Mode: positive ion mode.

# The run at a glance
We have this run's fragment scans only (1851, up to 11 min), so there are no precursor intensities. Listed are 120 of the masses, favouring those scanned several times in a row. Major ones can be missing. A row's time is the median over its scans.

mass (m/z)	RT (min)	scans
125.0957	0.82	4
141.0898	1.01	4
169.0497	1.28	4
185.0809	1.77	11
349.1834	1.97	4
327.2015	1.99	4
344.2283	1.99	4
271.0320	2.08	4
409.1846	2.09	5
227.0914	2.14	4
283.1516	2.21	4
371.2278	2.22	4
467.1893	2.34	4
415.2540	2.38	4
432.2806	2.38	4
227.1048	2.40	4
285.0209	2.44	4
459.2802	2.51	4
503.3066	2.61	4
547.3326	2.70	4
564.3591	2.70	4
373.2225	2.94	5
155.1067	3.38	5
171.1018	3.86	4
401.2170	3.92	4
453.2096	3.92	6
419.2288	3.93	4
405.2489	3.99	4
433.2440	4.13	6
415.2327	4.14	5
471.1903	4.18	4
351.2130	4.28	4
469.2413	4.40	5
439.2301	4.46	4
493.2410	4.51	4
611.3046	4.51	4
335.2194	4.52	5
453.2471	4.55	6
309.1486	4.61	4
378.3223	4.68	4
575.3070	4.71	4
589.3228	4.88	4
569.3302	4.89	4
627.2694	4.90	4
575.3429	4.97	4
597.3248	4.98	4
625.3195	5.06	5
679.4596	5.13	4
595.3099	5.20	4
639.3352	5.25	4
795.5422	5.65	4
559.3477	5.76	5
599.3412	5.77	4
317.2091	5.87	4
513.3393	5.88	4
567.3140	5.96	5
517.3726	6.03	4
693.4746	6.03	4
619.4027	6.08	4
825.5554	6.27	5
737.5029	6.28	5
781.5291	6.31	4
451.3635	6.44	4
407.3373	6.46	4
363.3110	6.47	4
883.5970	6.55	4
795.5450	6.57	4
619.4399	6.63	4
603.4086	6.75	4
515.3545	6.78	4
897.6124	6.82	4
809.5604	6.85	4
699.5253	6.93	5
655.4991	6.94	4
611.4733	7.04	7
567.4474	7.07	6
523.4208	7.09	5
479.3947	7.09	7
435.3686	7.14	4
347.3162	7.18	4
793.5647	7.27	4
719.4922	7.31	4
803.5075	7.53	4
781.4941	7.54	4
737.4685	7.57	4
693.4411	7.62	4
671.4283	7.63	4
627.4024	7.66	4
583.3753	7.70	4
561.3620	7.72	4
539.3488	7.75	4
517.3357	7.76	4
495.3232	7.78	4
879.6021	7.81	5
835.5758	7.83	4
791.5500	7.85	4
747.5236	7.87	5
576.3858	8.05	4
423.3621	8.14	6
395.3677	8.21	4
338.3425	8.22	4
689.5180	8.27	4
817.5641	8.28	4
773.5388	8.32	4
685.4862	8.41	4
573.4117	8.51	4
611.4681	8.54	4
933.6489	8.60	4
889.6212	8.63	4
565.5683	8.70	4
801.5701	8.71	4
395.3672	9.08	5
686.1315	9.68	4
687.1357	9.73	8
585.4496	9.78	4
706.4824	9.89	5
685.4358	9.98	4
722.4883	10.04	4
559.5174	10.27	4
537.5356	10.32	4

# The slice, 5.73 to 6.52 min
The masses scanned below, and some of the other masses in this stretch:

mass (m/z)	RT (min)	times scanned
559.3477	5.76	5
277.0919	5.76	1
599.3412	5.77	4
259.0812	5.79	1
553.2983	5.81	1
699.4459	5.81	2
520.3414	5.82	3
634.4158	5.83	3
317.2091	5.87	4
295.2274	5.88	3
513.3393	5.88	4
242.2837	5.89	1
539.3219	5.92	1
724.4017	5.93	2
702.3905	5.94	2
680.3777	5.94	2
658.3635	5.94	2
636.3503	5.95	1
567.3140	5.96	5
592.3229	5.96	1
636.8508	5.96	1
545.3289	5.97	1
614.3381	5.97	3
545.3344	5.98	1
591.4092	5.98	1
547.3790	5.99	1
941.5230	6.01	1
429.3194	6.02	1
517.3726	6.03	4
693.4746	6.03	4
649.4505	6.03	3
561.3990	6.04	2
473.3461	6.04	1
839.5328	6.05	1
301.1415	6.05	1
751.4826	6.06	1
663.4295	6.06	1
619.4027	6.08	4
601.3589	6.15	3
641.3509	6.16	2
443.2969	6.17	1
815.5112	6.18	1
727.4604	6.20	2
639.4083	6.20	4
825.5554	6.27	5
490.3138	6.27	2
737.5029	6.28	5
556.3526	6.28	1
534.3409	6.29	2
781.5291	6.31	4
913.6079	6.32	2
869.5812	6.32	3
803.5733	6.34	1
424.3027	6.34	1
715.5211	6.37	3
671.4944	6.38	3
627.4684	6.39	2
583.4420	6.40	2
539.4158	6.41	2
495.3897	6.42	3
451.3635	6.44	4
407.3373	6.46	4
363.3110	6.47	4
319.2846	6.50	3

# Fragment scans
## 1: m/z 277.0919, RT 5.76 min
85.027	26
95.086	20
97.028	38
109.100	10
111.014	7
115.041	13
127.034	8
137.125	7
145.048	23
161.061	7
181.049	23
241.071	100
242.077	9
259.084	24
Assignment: The ion is C11H17O8+.
Possible structures (probability):
Ranunculin, O=C1C=CC(COC2OC(CO)C(O)C(O)C2O)O1 as [M+H]+: 25%
O=C1OCC=C1COC1OC(CO)C(O)C(O)C1O as [M+H]+: 4%
6-tuliposide B, C=C(C(=O)OCC1OC(O)C(O)C(O)C1O)C(O)CO as [M+H-H2O]+: 4%
other: 67%
Fragment ions:
85.027 C4H5O2+ (loss of C7H12O6)
95.086 C7H11+ (loss of C4H6O8)
97.028 C5H5O2+ (loss of C6H12O6)
145.048 C6H9O4+ (loss of C5H8O4)
181.049 C9H9O4+
241.071 C11H13O6+ (loss of 2 H2O)

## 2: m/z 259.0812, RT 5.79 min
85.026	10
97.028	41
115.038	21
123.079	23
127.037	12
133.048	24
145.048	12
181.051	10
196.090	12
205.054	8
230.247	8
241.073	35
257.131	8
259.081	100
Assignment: Ion formula probably C11H15O7+.

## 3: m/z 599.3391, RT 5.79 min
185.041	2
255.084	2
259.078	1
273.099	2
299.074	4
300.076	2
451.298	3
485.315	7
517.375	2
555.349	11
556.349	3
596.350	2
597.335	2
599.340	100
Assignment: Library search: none. No confident formula. Losses from the precursor: CO2 to 555.349.

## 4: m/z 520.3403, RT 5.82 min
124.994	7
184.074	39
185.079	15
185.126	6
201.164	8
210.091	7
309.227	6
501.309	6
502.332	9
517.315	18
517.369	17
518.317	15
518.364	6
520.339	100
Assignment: The ion is C26H51NO7P+. This scan alone may not settle the call.

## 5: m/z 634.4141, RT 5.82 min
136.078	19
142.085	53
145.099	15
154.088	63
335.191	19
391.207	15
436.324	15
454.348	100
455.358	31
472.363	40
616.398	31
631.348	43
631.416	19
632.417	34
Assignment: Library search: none. No confident formula. Losses from the precursor: C6H10O5 to 472.363.

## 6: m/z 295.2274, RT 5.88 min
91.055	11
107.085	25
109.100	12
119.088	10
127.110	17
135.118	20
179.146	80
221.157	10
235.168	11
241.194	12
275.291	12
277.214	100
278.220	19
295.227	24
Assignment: The ion is C18H31O3+.

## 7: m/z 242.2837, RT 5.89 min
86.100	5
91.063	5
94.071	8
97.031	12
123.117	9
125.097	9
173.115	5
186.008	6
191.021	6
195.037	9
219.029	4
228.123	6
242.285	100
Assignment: Ion formula probably C16H36N+.

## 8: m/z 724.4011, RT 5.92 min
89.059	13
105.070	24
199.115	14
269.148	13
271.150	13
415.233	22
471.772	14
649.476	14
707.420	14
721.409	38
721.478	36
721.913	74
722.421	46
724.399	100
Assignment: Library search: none. No confident formula. Small ions: 105.070 C8H9+, 89.059 C4H9O2+. Commonly read as 89.059 (polyethylene glycol unit), though other structures fit.

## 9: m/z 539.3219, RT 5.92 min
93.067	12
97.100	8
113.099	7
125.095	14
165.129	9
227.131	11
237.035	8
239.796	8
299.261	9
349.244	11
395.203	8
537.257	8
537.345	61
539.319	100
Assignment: Ion formula probably C26H49N2NaO6P+. This ion alone may not settle the call.

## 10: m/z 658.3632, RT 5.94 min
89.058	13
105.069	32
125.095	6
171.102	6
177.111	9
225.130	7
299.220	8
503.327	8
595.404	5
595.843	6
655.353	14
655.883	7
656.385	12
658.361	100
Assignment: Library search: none. No confident formula. Small ions: 171.102 C9H15O3+, 105.069 C8H9+.

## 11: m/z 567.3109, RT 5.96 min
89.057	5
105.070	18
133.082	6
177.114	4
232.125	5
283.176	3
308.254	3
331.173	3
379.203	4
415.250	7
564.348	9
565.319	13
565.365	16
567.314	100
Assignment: Ion formula probably C28H48NaO10+. This ion alone may not settle the call.

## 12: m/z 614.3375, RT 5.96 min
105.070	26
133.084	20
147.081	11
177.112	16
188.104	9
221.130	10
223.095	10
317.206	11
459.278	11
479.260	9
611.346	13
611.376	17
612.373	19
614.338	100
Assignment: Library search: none. No confident formula. Small ions: 105.070 C8H9+.

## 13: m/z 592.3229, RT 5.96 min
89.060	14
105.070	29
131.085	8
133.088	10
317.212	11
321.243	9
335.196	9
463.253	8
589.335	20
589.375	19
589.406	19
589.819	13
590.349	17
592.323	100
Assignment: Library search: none. No confident formula. Small ions: 131.085 C10H11+, 105.070 C8H9+, 89.060 C4H9O2+. Commonly read as 89.060 (polyethylene glycol unit), though other structures fit.

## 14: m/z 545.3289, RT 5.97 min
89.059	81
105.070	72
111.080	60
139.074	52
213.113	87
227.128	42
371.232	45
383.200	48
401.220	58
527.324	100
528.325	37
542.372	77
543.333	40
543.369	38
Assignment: Ion formula probably C28H49O10+. This scan alone may not settle the call.

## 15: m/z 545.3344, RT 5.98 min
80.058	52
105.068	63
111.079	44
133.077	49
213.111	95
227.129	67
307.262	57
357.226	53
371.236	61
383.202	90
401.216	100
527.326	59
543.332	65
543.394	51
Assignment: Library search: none. No confident formula.

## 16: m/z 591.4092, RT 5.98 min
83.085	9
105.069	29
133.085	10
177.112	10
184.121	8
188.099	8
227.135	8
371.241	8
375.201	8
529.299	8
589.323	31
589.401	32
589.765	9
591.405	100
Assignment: Ion formula probably C29H60NaO10+. This ion alone may not settle the call.

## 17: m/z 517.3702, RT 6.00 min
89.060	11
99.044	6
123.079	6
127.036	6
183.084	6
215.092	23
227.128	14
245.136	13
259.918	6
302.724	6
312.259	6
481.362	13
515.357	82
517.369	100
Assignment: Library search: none. Formula candidates: C26H54NaO8+ 0.12. Small ions: 89.060 C4H9O2+.

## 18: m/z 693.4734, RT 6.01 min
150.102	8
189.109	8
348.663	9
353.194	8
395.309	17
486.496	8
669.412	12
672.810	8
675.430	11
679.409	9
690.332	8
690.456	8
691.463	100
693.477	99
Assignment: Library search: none. No confident formula. Small ions: 150.102 C8H12N3+.

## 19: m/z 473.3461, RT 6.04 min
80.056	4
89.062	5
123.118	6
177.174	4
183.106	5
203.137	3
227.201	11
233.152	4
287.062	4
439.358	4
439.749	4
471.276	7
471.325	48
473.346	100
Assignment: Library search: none. No confident formula.

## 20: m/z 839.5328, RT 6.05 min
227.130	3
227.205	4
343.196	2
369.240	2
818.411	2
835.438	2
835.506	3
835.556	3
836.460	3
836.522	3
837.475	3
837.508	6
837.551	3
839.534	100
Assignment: Ion formula probably C40H80NaO16+. This ion alone may not settle the call.

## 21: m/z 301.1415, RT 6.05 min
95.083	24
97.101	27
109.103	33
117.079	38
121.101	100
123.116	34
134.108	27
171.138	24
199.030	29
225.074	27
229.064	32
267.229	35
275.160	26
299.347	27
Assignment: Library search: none. No confident formula. Small ions: 171.138 C10H19O2+, 123.116 C9H15+, 121.101 C9H13+, 97.101 C7H13+.

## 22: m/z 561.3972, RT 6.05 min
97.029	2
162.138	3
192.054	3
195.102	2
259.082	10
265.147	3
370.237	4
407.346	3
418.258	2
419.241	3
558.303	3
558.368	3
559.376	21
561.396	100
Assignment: Ion formula probably C28H58NaO9+. This scan alone may not settle the call.

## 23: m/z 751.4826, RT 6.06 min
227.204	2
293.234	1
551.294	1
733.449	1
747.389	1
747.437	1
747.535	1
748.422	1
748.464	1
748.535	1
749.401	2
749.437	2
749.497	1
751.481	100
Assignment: Ion formula probably C36H72NaO14+. This scan alone may not settle the call.

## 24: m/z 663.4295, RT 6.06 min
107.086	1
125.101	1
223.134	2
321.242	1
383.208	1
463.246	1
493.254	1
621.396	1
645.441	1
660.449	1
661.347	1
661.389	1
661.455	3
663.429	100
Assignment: Ion formula probably C32H64NaO12+. This ion alone may not settle the call.

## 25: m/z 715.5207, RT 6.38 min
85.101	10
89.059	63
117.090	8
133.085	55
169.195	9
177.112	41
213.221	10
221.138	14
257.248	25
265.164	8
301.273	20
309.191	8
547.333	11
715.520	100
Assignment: Ion C36H75O13+, likely [M+H]+ of C36H74O13; structure open. Class: Organooxygen compounds.
Fragment ions:
85.101 C6H13+
89.059 C4H9O2+
133.085 C6H13O3+
169.195 C12H25+
177.112 C8H17O4+
213.221 C14H29O+
221.138 C10H21O5+
257.248 C16H33O2+
265.164 C12H25O6+
301.273 C18H37O3+
309.191 C14H29O7+
547.333 C24H51O13+ (loss of C12H24)
715.520 C36H75O13+ precursor

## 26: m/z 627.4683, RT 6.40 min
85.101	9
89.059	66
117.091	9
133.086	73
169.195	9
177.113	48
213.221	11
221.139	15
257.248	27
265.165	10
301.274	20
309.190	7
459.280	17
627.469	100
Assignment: Ion C32H67O11+, likely [M+H]+ of C32H66O11; structure open. Class: Organooxygen compounds.
Possible structures for C32H66O11 [M+H]+ (probability):
CCCCCCCCCCCCOCCOCCOCCOCCOCCOCCOCCOCCOCCOCCO: 46%
other: 54%
Fragment ions:
85.101 C6H13+
89.059 C4H9O2+
117.091 C6H13O2+
133.086 C6H13O3+
169.195 C12H25+
177.113 C8H17O4+
213.221 C14H29O+
257.248 C16H33O2+
265.165 C12H25O6+
301.274 C18H37O3+
309.190 C14H29O7+
459.280 C20H43O11+ (loss of C12H24)
627.469 C32H67O11+ precursor

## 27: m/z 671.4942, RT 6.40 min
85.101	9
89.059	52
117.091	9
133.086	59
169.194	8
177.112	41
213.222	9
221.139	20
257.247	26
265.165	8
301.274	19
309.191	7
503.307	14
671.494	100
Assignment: Ion C34H71O12+, likely [M+H]+ of C34H70O12; structure open. Class: Organooxygen compounds.
Possible structures for C34H70O12 [M+H]+ (probability):
CCCCCCCCCCCCOCCOCCOCCOCCOCCOCCOCCOCCOCCOCCOCCO: 45%
other: 55%
Fragment ions:
85.101 C6H13+
89.059 C4H9O2+
117.091 C6H13O2+
133.086 C6H13O3+
169.194 C12H25+
177.112 C8H17O4+
213.222 C14H29O+
221.139 C10H21O5+
257.247 C16H33O2+
265.165 C12H25O6+
301.274 C18H37O3+
309.191 C14H29O7+
503.307 C22H47O12+ (loss of C12H24)
671.494 C34H71O12+ precursor

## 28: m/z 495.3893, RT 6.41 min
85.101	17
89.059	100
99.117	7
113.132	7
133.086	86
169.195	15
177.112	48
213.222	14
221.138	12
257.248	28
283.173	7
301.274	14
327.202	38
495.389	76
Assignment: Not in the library, but it fragments like Laureth-5 (CCCCCCCCCCCCOCCOCCOCCOCCOCCO) offset by +88.0524 = +C4H8O2. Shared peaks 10, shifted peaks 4. That gives C26H54O8 ([M+H]+). The scaffold is a hypothesis.
Fragment ions:
85.101 C6H13+
89.059 C4H9O2+
99.117 C7H15+
113.132 C8H17+
133.086 C6H13O3+
169.195 C12H25+
177.112 C8H17O4+
221.138 C10H21O5+
257.248 C16H33O2+
327.202 C14H31O8+ (loss of C12H24)
495.389 C26H55O8+ precursor

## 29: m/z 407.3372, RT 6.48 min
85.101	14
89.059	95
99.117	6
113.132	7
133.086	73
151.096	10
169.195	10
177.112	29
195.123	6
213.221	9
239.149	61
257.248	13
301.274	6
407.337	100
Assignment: Putatively Laureth-5 (C22H46O6, [M+H]+): CCCCCCCCCCCCOCCOCCOCCOCCOCCO Chain, branch and double-bond positions are not determined. Belongs to Organooxygen compounds.
Fragment ions:
85.101 C6H13+
99.117 C7H15+
113.132 C8H17+
151.096 C6H15O4+
169.195 C12H25+
195.123 C8H19O5+
239.149 C10H23O6+ (loss of C12H24)
407.337 C22H47O6+ precursor

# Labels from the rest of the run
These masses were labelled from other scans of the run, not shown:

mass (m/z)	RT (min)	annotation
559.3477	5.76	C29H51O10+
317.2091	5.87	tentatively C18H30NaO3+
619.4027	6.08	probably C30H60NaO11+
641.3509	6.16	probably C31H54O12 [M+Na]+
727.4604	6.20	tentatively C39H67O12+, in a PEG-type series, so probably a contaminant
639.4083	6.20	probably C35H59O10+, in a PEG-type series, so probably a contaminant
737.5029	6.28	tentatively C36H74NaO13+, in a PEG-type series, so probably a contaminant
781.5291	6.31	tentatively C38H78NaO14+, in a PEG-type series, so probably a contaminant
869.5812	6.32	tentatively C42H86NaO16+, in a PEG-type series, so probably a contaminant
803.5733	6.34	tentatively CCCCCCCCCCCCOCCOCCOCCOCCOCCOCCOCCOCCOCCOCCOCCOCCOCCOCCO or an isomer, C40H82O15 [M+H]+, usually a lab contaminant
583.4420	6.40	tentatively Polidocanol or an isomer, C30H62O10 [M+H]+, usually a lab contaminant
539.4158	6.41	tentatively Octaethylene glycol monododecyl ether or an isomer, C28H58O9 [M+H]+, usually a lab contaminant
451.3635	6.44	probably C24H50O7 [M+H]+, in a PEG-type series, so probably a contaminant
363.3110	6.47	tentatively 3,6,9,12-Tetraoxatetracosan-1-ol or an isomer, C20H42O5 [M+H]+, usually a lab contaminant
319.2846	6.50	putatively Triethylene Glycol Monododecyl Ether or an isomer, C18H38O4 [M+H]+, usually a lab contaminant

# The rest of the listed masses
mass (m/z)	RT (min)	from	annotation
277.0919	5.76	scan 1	C11H17O8+
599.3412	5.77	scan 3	not assigned
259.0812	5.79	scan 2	tentatively C11H15O7+
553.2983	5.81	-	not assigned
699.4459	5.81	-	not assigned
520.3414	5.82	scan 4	probably C26H51NO7P+
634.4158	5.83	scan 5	not assigned
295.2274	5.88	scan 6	probably C18H31O3+
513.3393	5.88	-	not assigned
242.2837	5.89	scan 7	tentatively C16H36N+
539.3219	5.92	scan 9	tentatively C26H49N2NaO6P+
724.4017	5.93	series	likely a PEG-type polymer or detergent, in a series 44.026 Da apart in neutral mass
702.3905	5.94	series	likely a PEG-type polymer or detergent, in a series 44.026 Da apart in neutral mass
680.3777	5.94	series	likely a PEG-type polymer or detergent, in a series 44.026 Da apart in neutral mass
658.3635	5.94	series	likely a PEG-type polymer or detergent, in a series 44.026 Da apart in neutral mass
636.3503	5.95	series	likely a PEG-type polymer or detergent, in a series 44.026 Da apart in neutral mass
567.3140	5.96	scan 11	tentatively C28H48NaO10+
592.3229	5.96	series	likely a PEG-type polymer or detergent, in a series 44.026 Da apart in neutral mass
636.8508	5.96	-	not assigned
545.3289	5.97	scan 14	tentatively C28H49O10+
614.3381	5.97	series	likely a PEG-type polymer or detergent, in a series 44.026 Da apart in neutral mass
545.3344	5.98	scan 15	not assigned
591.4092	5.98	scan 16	tentatively C29H60NaO10+
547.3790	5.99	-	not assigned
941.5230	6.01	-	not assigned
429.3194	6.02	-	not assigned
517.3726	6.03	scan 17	not assigned
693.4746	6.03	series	likely a PEG-type polymer or detergent, in a series 44.026 Da apart in neutral mass
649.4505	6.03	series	likely a PEG-type polymer or detergent, in a series 44.026 Da apart in neutral mass
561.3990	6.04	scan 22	tentatively C28H58NaO9+
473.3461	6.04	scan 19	not assigned
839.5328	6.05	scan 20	tentatively C40H80NaO16+
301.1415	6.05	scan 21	not assigned
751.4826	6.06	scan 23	tentatively C36H72NaO14+
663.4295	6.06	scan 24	tentatively C32H64NaO12+
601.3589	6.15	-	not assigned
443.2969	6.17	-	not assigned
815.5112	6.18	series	likely a PEG-type polymer or detergent, in a series 44.026 Da apart in neutral mass
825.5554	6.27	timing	probably [M+Na]+ of the molecule that gives 803.5733 (C40H82O15), usually a lab contaminant
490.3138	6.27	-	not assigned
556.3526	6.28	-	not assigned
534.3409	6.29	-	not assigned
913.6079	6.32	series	likely a PEG-type polymer or detergent, in a series 44.026 Da apart in neutral mass
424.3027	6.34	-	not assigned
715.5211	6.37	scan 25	probably C36H74O13 [M+H]+, in a PEG-type series, so probably a contaminant
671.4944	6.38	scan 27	probably C34H70O12 [M+H]+, in a PEG-type series, so probably a contaminant
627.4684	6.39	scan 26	probably C32H66O11 [M+H]+, in a PEG-type series, so probably a contaminant
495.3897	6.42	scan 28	probably C26H54O8 [M+H]+, in a PEG-type series, so probably a contaminant
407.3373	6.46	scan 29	putatively Laureth-5 or an isomer, C22H46O6 [M+H]+, usually a lab contaminant

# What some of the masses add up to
- At 6.34 min, 2 masses probably come from one molecule, tentatively CCCCCCCCCCCCOCCOCCOCCOCCOCCOCCOCCOCCOCCOCCOCCOCCOCCOCCO or an isomer (C40H82O15), usually a lab contaminant: 803.5733 [M+H]+ and 825.5554 [M+Na]+.